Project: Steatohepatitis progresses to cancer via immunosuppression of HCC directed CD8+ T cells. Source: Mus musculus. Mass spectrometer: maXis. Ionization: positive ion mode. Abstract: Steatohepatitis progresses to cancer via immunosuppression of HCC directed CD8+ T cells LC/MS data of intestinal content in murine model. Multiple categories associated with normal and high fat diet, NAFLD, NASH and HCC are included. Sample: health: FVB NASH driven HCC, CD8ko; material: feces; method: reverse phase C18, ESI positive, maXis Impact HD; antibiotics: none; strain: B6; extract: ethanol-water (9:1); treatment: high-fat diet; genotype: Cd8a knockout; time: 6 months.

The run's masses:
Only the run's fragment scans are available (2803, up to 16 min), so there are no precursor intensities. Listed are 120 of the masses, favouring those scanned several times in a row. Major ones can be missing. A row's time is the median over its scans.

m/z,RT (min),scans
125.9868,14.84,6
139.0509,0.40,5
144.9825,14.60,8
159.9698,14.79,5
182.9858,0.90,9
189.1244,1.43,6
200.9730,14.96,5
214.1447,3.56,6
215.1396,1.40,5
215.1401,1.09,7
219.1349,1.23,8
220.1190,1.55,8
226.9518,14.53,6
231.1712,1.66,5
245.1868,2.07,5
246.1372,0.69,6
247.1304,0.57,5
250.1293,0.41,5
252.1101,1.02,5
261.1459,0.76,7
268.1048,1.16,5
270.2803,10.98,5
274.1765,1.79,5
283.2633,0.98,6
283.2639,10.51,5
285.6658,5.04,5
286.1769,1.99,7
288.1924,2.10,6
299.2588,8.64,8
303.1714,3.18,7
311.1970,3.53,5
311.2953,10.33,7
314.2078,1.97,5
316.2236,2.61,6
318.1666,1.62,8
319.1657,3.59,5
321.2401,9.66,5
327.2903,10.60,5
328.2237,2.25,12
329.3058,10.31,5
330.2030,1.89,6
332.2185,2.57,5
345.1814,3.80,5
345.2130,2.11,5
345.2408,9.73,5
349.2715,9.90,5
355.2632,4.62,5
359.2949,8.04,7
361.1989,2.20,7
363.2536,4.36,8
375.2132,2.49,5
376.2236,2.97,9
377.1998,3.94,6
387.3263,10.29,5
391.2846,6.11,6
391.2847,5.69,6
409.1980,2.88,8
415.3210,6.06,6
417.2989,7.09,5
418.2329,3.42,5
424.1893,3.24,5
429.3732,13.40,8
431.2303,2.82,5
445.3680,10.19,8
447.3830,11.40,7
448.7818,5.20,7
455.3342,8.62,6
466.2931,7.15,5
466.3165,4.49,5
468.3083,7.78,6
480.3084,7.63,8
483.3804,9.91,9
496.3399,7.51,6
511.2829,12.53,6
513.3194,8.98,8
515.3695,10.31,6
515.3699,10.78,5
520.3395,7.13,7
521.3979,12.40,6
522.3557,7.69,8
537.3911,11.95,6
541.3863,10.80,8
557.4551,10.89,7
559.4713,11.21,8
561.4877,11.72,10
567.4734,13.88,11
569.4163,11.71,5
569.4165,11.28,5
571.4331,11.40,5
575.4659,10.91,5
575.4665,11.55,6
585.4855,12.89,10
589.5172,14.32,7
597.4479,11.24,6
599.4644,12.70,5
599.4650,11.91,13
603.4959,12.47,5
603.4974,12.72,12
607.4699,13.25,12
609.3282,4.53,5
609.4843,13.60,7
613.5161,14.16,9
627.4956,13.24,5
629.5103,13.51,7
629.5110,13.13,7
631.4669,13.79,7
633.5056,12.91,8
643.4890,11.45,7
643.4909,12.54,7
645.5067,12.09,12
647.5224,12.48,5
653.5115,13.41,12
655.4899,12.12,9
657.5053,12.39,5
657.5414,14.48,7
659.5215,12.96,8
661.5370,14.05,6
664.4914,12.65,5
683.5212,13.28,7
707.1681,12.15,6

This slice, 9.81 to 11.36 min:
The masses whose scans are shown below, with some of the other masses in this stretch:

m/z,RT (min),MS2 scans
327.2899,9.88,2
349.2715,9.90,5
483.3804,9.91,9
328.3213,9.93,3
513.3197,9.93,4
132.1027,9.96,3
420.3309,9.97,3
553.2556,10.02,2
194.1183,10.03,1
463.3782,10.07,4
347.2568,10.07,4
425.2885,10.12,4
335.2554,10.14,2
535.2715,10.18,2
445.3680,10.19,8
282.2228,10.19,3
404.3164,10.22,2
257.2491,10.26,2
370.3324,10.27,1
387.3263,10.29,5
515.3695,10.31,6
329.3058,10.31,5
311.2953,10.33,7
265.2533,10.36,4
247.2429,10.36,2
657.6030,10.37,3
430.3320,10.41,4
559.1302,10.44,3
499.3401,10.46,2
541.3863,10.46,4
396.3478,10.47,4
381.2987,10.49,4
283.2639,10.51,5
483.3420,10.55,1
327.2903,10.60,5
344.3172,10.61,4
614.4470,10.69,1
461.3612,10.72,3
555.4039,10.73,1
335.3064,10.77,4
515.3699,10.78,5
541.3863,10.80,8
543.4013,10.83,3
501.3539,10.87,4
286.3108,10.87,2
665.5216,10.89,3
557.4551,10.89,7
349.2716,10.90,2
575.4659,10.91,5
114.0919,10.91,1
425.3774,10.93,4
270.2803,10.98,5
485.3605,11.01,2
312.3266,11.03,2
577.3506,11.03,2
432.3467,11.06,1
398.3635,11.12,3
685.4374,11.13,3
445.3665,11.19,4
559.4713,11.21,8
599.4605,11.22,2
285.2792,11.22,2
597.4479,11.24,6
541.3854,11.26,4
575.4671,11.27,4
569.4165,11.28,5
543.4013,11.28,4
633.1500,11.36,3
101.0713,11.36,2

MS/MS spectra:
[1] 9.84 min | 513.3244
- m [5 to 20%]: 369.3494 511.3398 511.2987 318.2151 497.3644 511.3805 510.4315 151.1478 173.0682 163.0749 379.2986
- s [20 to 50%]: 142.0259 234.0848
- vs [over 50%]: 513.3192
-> Ion formula probably C29H46NaO6+. A better scan would help confirm this. (p = 0.70)

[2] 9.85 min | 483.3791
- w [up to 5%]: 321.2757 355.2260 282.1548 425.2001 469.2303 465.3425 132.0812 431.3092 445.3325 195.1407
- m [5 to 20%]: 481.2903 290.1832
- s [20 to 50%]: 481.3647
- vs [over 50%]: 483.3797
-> Ion formula probably C30H52NaO3+. A better scan would help confirm this.

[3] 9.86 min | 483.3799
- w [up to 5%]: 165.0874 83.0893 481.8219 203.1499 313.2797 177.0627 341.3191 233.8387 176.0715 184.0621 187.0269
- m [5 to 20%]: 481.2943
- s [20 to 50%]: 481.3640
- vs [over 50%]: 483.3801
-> Ion formula probably C30H52NaO3+. A better scan would help confirm this.

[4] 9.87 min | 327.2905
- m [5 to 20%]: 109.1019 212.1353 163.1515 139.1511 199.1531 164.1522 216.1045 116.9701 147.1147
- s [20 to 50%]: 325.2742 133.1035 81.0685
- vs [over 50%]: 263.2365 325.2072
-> Ion formula probably C20H39O3+.

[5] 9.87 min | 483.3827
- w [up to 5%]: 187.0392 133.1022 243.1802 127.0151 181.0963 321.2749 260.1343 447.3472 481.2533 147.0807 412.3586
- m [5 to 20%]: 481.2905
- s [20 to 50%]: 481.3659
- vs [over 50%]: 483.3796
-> Ion formula probably C30H52NaO3+. A better scan would help confirm this.

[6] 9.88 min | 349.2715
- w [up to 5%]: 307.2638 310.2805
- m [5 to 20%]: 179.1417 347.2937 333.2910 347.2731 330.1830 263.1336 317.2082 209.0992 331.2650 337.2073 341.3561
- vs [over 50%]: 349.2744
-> Losses from the precursor: C2H2O to 307.2638. Ion formula probably C22H37O3+. A better scan would help confirm this.

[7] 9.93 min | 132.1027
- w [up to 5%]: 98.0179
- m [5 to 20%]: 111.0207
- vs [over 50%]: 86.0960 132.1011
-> C6H14NO2+; most likely C6H13NO2 as [M+H]+. No structure assigned. (p = 0.91)

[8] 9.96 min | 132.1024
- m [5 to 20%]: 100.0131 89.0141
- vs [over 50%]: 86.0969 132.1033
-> C6H14NO2+; most likely C6H13NO2 as [M+H]+. No structure assigned. (p = 0.96) Likely class: Carboxylic acids and derivatives.

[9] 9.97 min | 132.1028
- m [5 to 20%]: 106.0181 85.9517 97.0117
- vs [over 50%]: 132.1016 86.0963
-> C6H14NO2+; most likely C6H13NO2 as [M+H]+. No structure assigned. (p = 0.92).
Structure candidates for C6H13NO2 [M+H]+, most likely first:
  0.36 Leucine, CC(C)CC(N)C(=O)O
  0.03 Isoleucine, CCC(C)C(N)C(=O)O
  0.61 none of these

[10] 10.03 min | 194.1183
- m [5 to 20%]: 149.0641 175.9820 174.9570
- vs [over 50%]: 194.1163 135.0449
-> Ion formula C11H16NO2+; adduct and structure open. (p = 0.98)

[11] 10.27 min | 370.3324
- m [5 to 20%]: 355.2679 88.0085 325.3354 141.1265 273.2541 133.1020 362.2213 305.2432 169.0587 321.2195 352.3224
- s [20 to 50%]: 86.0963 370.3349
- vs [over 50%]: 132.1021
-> Ion formula C22H44NO3+; adduct and structure open. (p = 0.99)

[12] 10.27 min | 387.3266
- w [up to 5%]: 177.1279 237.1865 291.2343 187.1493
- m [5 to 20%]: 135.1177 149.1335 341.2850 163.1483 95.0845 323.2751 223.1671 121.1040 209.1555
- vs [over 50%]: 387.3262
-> Ion formula probably C26H43O2+. (p = 0.88).
Structure candidates, most likely first:
  0.15 CCOC(=O)CCC(C)C1CCC2C3CCC4CC(O)CCC4(C)C3CCC12C as [M+H-H2O]+
  0.13 CCOC(=O)CCC(C)C1CCC2C3CC=C4CCCCC4(C)C3CCC12C as [M+H]+
  0.72 none of these

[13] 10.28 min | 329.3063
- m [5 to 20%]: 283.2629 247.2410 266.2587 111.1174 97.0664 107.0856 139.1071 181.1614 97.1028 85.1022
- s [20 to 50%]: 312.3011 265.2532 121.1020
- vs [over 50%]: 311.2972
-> C20H41O3+; most likely C20H40O3 as [M+H]+. No structure assigned. (p = 0.98).
Structure candidates for C20H40O3 [M+H]+, most likely first:
  0.16 ethyl 12-hydroxyoctadecanoate, CCCCCCC(O)CCCCCCCCCCC(=O)OCC
  0.04 ethyl 9-hydroxyoctadecanoate, CCCCCCCCCC(O)CCCCCCCC(=O)OCC
  0.03 ethyl 3-hydroxyoctadecanoate, CCCCCCCCCCCCCCCC(O)CC(=O)OCC
  0.03 ethyl 10-hydroxyoctadecanoate, CCCCCCCCC(O)CCCCCCCCC(=O)OCC
  0.74 none of these

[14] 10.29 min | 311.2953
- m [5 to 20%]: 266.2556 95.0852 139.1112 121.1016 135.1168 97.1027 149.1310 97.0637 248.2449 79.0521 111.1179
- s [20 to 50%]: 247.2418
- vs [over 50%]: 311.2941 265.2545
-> Appears at about the same time as scan 13, and the two masses fit one molecule, C20H40O3, as [M+H]+ there and [M+H-H2O]+ here. The ion is then C20H39O2+.

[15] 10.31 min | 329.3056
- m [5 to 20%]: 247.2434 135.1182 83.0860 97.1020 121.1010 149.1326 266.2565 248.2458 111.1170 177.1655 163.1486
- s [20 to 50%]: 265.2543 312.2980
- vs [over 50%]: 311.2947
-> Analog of Methyl 12-hydroxyoctadecanoate (CCCCCCC(O)CCCCCCCCCCC(=O)OC); mass difference +14.0157, +CH2. So [M+H]+ of C20H40O3. The formula is firmer than the structure.

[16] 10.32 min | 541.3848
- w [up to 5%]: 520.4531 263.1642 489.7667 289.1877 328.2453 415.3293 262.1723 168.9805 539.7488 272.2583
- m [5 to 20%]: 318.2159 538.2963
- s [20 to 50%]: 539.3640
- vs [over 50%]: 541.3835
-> Formula: undetermined. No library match.

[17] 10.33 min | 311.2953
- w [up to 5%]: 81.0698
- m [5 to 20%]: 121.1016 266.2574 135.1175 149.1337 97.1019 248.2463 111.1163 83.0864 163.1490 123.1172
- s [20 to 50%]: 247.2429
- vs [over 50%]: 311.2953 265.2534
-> Elutes with scan 13, and the two masses fit one molecule, C20H40O3, as [M+H]+ there and [M+H-H2O]+ here. From this scan alone: FA 18:1 ethyl ester, C20H38O2, [M+H]+ (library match). The chain is known only by its carbons and double bonds.

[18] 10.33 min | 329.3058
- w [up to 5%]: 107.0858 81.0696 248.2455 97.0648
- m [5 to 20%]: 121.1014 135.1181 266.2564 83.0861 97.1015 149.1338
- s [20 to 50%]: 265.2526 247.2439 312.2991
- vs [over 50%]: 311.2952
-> Fragment formulas: 311.2952 C20H39O2+, 265.2526 C18H33O+, 247.2439 C18H31+, 135.1181 C10H15+, 121.1014 C9H13+, 83.0861 C6H11+. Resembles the [M+H]+ spectrum of Methyl 12-hydroxyoctadecanoate (CCCCCCC(O)CCCCCCCCCCC(=O)OC, m/z 315.2894); the precursor differs by +CH2. Likely C20H40O3, observed as [M+H]+. Most simply one more CH2 (methylated form or homolog), position undetermined. The link is tentative.

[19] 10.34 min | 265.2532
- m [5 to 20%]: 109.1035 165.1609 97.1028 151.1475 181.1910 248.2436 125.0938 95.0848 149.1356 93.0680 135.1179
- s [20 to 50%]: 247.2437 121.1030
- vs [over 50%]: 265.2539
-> Ion formula C18H33O+; adduct and structure open. May be an in-source fragment. (p = 1.00)

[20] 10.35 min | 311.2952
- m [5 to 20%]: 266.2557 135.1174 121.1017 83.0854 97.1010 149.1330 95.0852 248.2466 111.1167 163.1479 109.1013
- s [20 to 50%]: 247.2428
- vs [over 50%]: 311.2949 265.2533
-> Appears at about the same time as scan 13, and the two masses fit one molecule, C20H40O3, as [M+H]+ there and [M+H-H2O]+ here. Without that clue: The precursor loses C2H6O (ethanol) to 265.2533. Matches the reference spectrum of FA 18:1 ethyl ester: C20H38O2, ion [M+H]+.

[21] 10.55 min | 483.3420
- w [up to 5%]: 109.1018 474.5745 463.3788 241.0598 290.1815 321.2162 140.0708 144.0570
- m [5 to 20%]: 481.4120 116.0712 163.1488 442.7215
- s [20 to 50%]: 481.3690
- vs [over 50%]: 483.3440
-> Low-mass fragments fit 116.0712 C5H10NO2+, 109.1018 C8H13+. Formula: undetermined. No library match.

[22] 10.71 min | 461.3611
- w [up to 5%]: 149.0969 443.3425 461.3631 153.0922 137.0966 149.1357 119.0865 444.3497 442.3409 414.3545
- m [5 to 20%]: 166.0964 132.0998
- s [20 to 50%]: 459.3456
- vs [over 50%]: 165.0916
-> Assigned ions: 165.0916 C10H13O2+, 149.0969 C10H13O+. Ion formula probably C29H49O4+. (p = 0.58).
Structure candidates for C29H48O4 [M+H]+, most likely first:
  0.43 13'-carboxy-alpha-tocopherol, Cc1c(C)c2c(c(C)c1O)CCC(C)(CCCC(C)CCCC(C)CCCC(C)C(=O)O)O2
  0.57 none of these

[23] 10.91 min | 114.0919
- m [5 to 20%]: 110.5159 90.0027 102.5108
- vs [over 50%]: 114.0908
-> Ion formula probably C6H12NO+. A better scan would help confirm this.

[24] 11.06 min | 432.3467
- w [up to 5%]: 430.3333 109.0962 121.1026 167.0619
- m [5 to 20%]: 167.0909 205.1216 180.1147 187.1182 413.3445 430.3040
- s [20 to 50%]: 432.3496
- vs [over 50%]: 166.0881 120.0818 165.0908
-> [M+H]+ of C27H45NO3: N-Stearoyl phenylalanine, CCCCCCCCCCCCCCCCCC(=O)NC(Cc1ccccc1)C(=O)O, or an isomer much like it. (p = 0.93)

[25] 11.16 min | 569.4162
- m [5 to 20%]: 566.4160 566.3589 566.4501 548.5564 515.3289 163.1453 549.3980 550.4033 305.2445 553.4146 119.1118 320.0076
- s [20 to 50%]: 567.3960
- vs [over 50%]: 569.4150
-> Ion formula probably C34H58NaO5+. This ion alone may not settle the call.

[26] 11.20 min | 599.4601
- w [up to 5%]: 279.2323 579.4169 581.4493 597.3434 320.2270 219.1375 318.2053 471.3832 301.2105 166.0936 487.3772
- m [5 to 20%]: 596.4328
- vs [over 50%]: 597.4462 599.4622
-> Ion formula probably C38H61O5+. The selected precursor is its M+2 isotope peak.

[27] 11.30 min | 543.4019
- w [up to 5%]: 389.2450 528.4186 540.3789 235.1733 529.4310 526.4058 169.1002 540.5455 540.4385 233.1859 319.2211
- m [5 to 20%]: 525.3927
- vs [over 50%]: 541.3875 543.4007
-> Tentative formulas, best first: C29H55N2O7+, score 0.38. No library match.

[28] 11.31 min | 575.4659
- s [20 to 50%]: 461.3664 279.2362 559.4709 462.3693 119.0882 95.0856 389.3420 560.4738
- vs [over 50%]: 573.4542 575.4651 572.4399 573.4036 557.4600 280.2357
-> Losses from the precursor: H2O to 557.4600. Ion formula probably C36H63O5+. A better scan would help confirm this.

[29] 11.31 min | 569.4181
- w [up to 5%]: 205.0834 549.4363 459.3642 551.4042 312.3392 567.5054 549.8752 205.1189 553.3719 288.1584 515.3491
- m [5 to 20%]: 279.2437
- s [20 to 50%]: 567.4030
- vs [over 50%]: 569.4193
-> Tentative formulas, best first: C31H57N2O7+, score 0.28. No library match.

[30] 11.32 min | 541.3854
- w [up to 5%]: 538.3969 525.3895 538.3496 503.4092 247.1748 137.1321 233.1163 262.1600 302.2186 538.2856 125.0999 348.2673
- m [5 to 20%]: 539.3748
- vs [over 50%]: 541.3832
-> Formula: undetermined. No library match.

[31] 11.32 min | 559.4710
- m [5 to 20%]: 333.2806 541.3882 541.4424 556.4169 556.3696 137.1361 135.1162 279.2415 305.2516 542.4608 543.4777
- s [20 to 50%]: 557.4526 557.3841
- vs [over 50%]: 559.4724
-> Ion formula probably C36H63O4+. A better scan would help confirm this.

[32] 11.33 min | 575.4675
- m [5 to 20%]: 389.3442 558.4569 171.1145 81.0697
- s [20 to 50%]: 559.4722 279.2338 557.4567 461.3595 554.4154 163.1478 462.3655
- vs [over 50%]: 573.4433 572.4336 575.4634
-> Losses from the precursor: H2O to 557.4567. Ion formula probably C36H63O5+. A better scan would help confirm this.

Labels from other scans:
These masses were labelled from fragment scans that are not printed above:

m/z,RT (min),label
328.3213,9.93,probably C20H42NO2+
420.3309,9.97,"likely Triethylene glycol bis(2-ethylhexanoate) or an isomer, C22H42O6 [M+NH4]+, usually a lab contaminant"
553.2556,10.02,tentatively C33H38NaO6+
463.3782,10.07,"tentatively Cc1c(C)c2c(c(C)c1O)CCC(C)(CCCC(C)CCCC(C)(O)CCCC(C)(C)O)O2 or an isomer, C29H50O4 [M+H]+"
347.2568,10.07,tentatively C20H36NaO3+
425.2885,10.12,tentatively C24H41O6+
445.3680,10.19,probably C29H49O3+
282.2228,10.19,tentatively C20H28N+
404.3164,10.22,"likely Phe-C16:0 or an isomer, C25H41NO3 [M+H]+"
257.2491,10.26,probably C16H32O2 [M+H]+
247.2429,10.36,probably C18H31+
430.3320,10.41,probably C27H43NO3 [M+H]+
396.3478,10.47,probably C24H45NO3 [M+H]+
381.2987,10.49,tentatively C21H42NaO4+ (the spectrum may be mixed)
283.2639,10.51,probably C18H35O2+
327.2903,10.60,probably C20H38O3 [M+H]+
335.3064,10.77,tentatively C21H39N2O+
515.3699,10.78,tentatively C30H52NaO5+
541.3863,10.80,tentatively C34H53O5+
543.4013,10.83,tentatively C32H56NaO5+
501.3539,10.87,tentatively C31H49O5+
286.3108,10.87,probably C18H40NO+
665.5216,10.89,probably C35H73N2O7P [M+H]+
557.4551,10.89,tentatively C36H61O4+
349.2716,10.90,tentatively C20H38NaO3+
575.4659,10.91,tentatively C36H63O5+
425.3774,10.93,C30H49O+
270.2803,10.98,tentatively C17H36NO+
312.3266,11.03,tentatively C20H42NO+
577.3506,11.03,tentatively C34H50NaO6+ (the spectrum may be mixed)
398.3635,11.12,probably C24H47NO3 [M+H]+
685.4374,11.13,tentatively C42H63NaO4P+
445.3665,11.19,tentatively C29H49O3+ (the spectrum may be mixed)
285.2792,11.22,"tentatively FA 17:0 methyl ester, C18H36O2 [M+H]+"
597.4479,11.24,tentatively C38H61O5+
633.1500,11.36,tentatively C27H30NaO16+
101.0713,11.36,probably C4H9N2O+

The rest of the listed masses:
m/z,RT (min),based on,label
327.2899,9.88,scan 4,tentatively C20H39O3+
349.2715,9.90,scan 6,tentatively C22H37O3+
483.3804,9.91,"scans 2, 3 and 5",tentatively C30H52NaO3+
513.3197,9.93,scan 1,tentatively C29H46NaO6+
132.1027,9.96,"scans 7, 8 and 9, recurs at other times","probably C6H13NO2 [M+H]+ (perhaps background, or a peak's tail)"
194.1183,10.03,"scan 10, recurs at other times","C11H16NO2+ (perhaps background, or a peak's tail)"
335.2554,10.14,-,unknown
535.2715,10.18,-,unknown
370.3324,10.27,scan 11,C22H44NO3+
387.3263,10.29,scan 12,tentatively C26H43O2+
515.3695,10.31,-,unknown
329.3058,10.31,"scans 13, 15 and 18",probably C20H40O3 [M+H]+
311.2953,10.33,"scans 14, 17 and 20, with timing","putatively FA 18:1 ethyl ester, C20H38O2 [M+H]+, though it may just be [M+H-H2O]+ of the molecule that gives 329.3058 (C20H40O3)"
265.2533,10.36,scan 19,C18H33O+
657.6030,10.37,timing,probably [2M+H]+ of the molecule that gives 329.3058 (C20H40O3)
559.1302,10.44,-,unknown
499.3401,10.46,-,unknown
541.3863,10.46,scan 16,unknown
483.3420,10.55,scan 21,unknown
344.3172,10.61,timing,probably [M+NH4]+ of the molecule that gives 327.2903 (C20H38O3)
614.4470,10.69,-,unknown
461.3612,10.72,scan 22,tentatively C29H49O4+
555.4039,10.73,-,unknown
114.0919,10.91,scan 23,tentatively C6H12NO+
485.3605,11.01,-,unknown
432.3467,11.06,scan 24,"N-Stearoyl phenylalanine or an isomer, C27H45NO3 [M+H]+"
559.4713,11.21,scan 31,tentatively C36H63O4+
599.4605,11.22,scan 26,perhaps an isotope peak of C38H61O5+
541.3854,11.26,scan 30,unknown
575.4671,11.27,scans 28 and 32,tentatively C36H63O5+
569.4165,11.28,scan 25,tentatively C34H58NaO5+
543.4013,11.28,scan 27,unknown

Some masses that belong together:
- At 10.31 min, 2 masses probably come from one molecule, C20H40O3: 329.3058 [M+H]+ and 657.6030 [2M+H]+.
- At 10.60 min, 2 masses probably come from one molecule, C20H38O3: 327.2903 [M+H]+ and 344.3172 [M+NH4]+.